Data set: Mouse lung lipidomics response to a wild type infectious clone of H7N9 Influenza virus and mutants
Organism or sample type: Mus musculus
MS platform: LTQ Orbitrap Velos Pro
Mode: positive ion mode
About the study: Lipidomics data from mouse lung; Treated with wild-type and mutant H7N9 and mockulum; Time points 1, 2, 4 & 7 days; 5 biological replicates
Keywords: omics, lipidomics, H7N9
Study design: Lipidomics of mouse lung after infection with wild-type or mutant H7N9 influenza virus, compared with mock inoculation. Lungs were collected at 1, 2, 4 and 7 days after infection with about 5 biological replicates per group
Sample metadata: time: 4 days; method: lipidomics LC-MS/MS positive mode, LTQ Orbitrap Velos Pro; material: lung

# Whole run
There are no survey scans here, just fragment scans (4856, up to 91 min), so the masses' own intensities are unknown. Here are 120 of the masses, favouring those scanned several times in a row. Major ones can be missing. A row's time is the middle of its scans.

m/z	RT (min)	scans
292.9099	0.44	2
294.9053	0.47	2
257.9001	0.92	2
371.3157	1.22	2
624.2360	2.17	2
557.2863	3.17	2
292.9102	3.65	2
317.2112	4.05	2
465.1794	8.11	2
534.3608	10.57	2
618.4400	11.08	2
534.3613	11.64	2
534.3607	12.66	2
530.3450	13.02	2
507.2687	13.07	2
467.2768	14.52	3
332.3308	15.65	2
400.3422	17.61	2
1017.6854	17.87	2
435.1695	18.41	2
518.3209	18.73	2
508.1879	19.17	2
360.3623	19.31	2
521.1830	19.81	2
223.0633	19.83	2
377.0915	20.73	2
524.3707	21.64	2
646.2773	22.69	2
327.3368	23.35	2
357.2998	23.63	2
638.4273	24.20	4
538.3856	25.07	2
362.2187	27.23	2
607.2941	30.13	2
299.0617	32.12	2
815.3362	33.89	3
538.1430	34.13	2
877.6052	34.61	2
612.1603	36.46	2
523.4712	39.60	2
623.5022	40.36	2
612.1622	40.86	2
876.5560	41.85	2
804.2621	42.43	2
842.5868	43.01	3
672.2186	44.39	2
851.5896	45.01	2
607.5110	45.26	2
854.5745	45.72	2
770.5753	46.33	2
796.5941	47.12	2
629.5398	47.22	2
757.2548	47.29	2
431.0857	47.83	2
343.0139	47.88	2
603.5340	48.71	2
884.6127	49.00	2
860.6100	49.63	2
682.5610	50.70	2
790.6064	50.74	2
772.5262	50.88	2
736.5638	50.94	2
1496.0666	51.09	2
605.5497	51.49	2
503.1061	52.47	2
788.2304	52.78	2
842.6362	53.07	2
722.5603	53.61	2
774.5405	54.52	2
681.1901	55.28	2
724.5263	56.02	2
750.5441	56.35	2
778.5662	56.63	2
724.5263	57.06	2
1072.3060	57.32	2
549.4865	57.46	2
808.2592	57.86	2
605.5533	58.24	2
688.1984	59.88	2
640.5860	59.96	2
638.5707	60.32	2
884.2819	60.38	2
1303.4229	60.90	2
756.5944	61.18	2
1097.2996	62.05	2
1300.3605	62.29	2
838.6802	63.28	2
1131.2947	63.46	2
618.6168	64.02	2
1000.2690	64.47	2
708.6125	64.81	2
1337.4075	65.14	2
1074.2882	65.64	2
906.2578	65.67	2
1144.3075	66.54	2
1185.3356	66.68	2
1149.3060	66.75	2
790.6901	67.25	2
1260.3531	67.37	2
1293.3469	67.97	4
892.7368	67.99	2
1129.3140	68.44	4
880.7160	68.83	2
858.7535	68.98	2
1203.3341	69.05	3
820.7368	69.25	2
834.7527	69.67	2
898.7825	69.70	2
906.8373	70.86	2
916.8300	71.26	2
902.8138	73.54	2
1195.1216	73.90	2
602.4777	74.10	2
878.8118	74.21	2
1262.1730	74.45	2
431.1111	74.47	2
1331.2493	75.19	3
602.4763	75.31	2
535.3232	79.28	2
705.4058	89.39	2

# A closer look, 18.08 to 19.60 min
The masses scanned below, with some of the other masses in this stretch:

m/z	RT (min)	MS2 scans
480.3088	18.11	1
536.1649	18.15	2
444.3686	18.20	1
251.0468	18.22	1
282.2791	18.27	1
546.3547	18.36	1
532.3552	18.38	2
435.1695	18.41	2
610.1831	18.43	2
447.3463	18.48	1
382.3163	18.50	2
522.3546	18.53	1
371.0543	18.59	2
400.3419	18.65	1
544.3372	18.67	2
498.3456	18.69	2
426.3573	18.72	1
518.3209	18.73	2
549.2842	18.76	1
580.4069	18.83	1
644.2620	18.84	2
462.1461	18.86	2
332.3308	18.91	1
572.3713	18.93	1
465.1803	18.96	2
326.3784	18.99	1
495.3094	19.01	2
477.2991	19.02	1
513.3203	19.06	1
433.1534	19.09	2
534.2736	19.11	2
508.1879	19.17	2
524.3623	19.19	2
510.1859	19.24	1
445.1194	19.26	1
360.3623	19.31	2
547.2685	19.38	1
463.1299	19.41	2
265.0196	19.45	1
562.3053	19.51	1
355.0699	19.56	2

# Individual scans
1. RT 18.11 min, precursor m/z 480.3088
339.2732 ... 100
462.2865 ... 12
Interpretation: Best ion formula, uncertain: C23H47NO7P+. This scan alone may not settle the call.

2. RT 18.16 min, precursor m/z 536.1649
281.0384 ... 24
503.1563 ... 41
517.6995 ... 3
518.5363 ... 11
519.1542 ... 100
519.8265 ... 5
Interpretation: Likely siloxane background ion. This scan alone may not settle the call.

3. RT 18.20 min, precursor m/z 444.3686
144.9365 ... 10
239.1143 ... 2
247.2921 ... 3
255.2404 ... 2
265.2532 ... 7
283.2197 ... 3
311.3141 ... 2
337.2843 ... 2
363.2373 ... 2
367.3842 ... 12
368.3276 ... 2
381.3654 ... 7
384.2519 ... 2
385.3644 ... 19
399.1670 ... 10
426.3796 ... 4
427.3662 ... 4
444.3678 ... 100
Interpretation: Best ion formula, uncertain: C25H50NO5+. This scan alone may not settle the call.

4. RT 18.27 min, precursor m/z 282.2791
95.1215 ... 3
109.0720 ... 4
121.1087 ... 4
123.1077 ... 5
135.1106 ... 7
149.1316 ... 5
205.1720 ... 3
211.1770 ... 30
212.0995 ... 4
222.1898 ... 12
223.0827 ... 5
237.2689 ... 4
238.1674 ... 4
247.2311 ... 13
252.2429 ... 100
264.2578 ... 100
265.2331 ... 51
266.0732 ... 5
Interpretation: Best ion formula, uncertain: C18H36NO+. Much of the strong signal is not assigned to this ion.

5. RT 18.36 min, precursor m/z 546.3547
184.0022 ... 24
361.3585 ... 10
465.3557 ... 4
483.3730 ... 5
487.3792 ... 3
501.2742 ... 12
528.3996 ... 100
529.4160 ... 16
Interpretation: Composition C28H53NO7P+; not identified further. This scan alone may not settle the call. Much of the strong signal is not assigned to this ion.

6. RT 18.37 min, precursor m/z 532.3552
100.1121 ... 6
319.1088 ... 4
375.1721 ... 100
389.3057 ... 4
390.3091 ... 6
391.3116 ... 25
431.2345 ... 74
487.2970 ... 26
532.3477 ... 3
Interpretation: Mass differences fit C2H7N to 487.2970. Low-mass fragments fit 100.1121 C6H14N+. Ranked ion formulas (unconfirmed): C31H51NO4P+ 0.13. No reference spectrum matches.

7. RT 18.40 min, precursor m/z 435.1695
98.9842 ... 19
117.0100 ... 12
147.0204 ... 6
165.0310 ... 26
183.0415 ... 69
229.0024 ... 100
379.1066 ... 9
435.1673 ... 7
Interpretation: C19H33O7P2+; most likely C19H32O7P2 as [M+H]+. No structure assigned.
Ranked candidates for C19H32O7P2 [M+H]+:
  CC(C)(C)c1ccc(OP2OCC(CO)(COP(O)O)CO2)c(C(C)(C)C)c1 (in silico), p=18%
  not listed, p=82%
Annotated peaks:
  435.1673: C19H33O7P2+ precursor
  379.1066: C15H25O7P2+ (loss of C4H8)
  229.0024: C5H11O6P2+
  165.0310: C5H10O4P+
  147.0204: C5H8O3P+
  98.9842: H4O4P+

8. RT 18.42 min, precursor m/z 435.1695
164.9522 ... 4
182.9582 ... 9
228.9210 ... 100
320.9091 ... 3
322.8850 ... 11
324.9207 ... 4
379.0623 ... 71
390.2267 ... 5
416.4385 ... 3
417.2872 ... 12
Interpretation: Best ion formula, uncertain: C19H33O7P2+. This scan alone may not settle the call. Much of the strong signal is not assigned to this ion.

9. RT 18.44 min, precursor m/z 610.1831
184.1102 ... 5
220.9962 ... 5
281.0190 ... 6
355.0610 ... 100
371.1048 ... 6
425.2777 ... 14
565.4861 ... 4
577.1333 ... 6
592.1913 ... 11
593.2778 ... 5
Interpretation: Likely siloxane background ion. This scan alone may not settle the call.

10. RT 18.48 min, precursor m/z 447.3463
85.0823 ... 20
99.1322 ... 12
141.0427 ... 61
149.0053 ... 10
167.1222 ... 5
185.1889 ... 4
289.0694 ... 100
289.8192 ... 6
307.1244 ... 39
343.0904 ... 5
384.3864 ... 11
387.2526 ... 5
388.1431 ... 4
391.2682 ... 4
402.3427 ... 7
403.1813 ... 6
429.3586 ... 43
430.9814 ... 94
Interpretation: Best ion formula, uncertain: C28H47O4+. This scan alone may not settle the call. Much of the strong signal is not assigned to this ion.

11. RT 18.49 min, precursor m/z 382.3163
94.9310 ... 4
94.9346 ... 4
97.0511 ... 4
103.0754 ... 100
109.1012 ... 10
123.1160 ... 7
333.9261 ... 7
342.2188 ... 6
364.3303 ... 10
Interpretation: Low-mass fragments fit 109.1012 C8H13+, 103.0754 C5H11O2+. Formula: undetermined. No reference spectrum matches.

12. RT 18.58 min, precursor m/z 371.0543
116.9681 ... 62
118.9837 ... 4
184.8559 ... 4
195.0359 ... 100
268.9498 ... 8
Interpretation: Likely metal adduct ion.

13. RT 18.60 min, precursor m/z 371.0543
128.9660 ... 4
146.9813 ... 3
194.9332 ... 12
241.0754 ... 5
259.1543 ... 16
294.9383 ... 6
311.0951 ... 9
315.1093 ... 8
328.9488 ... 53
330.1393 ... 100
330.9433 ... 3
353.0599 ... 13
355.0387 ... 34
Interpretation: Likely metal adduct ion. This scan alone may not settle the call.

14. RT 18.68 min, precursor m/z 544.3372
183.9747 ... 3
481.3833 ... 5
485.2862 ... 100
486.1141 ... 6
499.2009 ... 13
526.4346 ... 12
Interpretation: C26H52NNaO7P+; most likely C26H52NO7P as [M+Na]+. No structure assigned. Class: Glycerophospholipids. This scan alone may not settle the call.

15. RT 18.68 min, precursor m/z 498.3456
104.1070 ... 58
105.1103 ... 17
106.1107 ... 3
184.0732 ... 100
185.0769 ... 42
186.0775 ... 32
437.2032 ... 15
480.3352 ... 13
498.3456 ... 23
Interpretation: Best ion formula, uncertain: C24H51NO7P+. What was isolated is the M+2 isotope of that ion.

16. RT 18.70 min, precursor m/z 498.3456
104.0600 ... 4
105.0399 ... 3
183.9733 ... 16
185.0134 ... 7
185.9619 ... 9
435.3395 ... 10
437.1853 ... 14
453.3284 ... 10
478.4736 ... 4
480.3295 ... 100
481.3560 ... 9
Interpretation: Best ion formula, uncertain: C24H51NO7P+. What was isolated is the M+2 isotope of that ion.

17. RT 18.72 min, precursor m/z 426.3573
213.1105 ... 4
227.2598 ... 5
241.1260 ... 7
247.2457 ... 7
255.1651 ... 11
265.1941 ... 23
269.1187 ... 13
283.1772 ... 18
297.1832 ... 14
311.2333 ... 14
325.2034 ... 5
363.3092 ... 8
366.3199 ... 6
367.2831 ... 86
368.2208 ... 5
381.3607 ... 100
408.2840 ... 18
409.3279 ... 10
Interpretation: Best ion formula, uncertain: C25H48NO4+.
Annotated peaks:
  367.2831: C22H39O4+ (loss of C3H9N)

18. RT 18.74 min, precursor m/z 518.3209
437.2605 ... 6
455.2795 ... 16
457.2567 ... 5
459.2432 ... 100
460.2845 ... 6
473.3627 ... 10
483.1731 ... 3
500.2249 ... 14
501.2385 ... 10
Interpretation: Best ion formula, uncertain: C24H50NNaO7P+. Much of the strong signal is not assigned to this ion.

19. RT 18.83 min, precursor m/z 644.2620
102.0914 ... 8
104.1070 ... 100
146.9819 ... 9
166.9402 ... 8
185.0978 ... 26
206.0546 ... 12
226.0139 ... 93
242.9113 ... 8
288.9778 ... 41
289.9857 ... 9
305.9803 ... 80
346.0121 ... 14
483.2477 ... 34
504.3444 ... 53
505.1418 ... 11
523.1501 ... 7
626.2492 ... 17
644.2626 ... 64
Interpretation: Low-mass fragments fit 104.1070 C5H14NO+, 102.0914 C5H12NO+. Possible markers: 104.1070 (choline). Formula: undetermined. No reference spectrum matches.

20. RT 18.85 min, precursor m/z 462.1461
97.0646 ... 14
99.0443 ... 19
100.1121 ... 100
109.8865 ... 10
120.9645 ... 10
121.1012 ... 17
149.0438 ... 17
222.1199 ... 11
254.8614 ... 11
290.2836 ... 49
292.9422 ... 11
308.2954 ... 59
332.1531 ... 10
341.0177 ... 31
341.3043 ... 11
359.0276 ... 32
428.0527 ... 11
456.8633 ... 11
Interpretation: Low-mass fragments fit 121.1012 C9H13+, 100.1121 C6H14N+, 99.0443 C5H7O2+. Formula: undetermined. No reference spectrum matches.

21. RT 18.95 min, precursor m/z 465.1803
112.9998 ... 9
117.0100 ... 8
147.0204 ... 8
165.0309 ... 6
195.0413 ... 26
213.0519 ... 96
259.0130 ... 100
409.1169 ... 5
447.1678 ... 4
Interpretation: Ranked ion formulas (unconfirmed): C20H35O8P2+ 0.38. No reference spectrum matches.

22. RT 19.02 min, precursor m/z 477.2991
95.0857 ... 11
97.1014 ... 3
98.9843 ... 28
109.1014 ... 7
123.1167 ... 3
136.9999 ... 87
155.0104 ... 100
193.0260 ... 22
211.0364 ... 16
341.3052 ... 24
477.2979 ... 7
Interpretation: Low-mass fragments fit 109.1014 C8H13+, 95.0857 C7H11+. Formula: undetermined. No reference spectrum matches.

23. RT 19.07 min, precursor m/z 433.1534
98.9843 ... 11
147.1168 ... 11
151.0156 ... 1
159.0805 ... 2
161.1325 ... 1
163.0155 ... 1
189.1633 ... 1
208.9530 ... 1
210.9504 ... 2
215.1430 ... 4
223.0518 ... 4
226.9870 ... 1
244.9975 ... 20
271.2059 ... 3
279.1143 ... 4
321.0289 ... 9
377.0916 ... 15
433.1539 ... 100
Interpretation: Mass differences fit C4H8 to 377.0916. Low-mass fragments fit 161.1325 C12H17+, 147.1168 C11H15+. Ranked ion formulas (unconfirmed): C24H27NaO4P+ 0.09. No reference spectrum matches.

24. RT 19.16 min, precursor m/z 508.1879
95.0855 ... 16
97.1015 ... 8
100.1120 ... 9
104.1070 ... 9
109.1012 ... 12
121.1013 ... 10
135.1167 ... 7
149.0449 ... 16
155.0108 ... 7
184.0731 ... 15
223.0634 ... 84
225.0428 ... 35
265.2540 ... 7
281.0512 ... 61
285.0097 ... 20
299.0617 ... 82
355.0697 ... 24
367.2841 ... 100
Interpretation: Low-mass fragments fit 135.1167 C10H15+, 121.1013 C9H13+, 109.1012 C8H13+, 104.1070 C5H14NO+, 100.1120 C6H14N+, 97.1015 C7H13+, 95.0855 C7H11+. Formula: undetermined. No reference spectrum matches.

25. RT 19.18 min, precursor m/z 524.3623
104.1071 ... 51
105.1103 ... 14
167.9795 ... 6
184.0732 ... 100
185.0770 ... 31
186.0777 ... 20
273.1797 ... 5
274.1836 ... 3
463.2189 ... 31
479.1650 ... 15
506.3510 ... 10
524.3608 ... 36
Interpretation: Mass differences fit H2O to 506.3510. Low-mass fragments fit 104.1071 C5H14NO+. Possible markers: 104.1071 (choline). Formula: undetermined. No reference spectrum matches.

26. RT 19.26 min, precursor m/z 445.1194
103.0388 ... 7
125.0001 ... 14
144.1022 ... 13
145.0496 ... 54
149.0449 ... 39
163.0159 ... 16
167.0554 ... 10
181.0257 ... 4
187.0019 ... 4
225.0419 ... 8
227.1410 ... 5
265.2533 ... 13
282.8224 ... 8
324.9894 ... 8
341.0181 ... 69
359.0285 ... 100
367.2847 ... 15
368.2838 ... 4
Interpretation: Likely siloxane background ion.

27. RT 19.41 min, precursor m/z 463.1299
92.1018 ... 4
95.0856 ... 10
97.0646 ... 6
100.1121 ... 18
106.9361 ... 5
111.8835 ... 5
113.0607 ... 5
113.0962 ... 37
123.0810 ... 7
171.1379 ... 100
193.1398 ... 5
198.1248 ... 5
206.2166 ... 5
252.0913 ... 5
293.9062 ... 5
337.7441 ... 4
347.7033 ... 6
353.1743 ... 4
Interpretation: Low-mass fragments fit 171.1379 C10H19O2+, 123.0810 C8H11O+, 113.0962 C7H13O+, 100.1121 C6H14N+, 95.0856 C7H11+. Formula: undetermined. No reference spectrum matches.

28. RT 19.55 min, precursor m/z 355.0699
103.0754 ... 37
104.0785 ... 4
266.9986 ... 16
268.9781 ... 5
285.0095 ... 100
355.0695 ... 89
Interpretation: Likely siloxane background ion.

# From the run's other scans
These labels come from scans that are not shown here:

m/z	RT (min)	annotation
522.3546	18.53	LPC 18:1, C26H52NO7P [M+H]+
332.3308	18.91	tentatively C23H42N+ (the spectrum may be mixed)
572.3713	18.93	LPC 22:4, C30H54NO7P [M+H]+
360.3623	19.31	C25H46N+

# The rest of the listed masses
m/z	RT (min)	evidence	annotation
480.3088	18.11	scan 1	tentatively C23H47NO7P+
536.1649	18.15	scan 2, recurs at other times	probably a siloxane background ion (perhaps background, or a peak's tail)
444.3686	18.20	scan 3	tentatively C25H50NO5+
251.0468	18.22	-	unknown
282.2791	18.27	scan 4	tentatively C18H36NO+ (the spectrum may be mixed)
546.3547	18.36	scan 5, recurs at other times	probably C28H53NO7P+ (the spectrum may be mixed) (perhaps background, or a peak's tail)
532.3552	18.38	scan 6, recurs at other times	unknown (perhaps background, or a peak's tail)
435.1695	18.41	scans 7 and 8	probably C19H32O7P2 [M+H]+
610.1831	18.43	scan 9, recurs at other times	probably a siloxane background ion (perhaps background, or a peak's tail)
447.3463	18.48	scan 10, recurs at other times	tentatively C28H47O4+ (the spectrum may be mixed) (perhaps background, or a peak's tail)
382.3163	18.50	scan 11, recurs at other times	unknown (perhaps background, or a peak's tail)
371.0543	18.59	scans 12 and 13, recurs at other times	probably a metal adduct ion (perhaps background, or a peak's tail)
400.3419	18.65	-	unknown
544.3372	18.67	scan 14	probably C26H52NO7P [M+Na]+
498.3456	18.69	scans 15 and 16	perhaps an isotope peak of C24H51NO7P+
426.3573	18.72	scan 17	tentatively C25H48NO4+
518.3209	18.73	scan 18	tentatively C24H50NNaO7P+ (the spectrum may be mixed)
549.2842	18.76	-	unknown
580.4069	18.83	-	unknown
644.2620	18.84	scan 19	unknown
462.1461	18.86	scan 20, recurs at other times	unknown (perhaps background, or a peak's tail)
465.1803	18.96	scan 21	unknown
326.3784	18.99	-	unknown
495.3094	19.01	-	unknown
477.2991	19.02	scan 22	unknown
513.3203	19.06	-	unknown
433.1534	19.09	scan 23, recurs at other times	unknown (perhaps background, or a peak's tail)
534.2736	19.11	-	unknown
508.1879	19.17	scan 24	unknown
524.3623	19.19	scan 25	unknown
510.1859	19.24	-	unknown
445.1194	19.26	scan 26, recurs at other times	probably a siloxane background ion (perhaps background, or a peak's tail)
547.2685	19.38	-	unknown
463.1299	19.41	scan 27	unknown
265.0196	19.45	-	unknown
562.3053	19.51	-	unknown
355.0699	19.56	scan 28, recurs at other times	probably a siloxane background ion (perhaps background, or a peak's tail)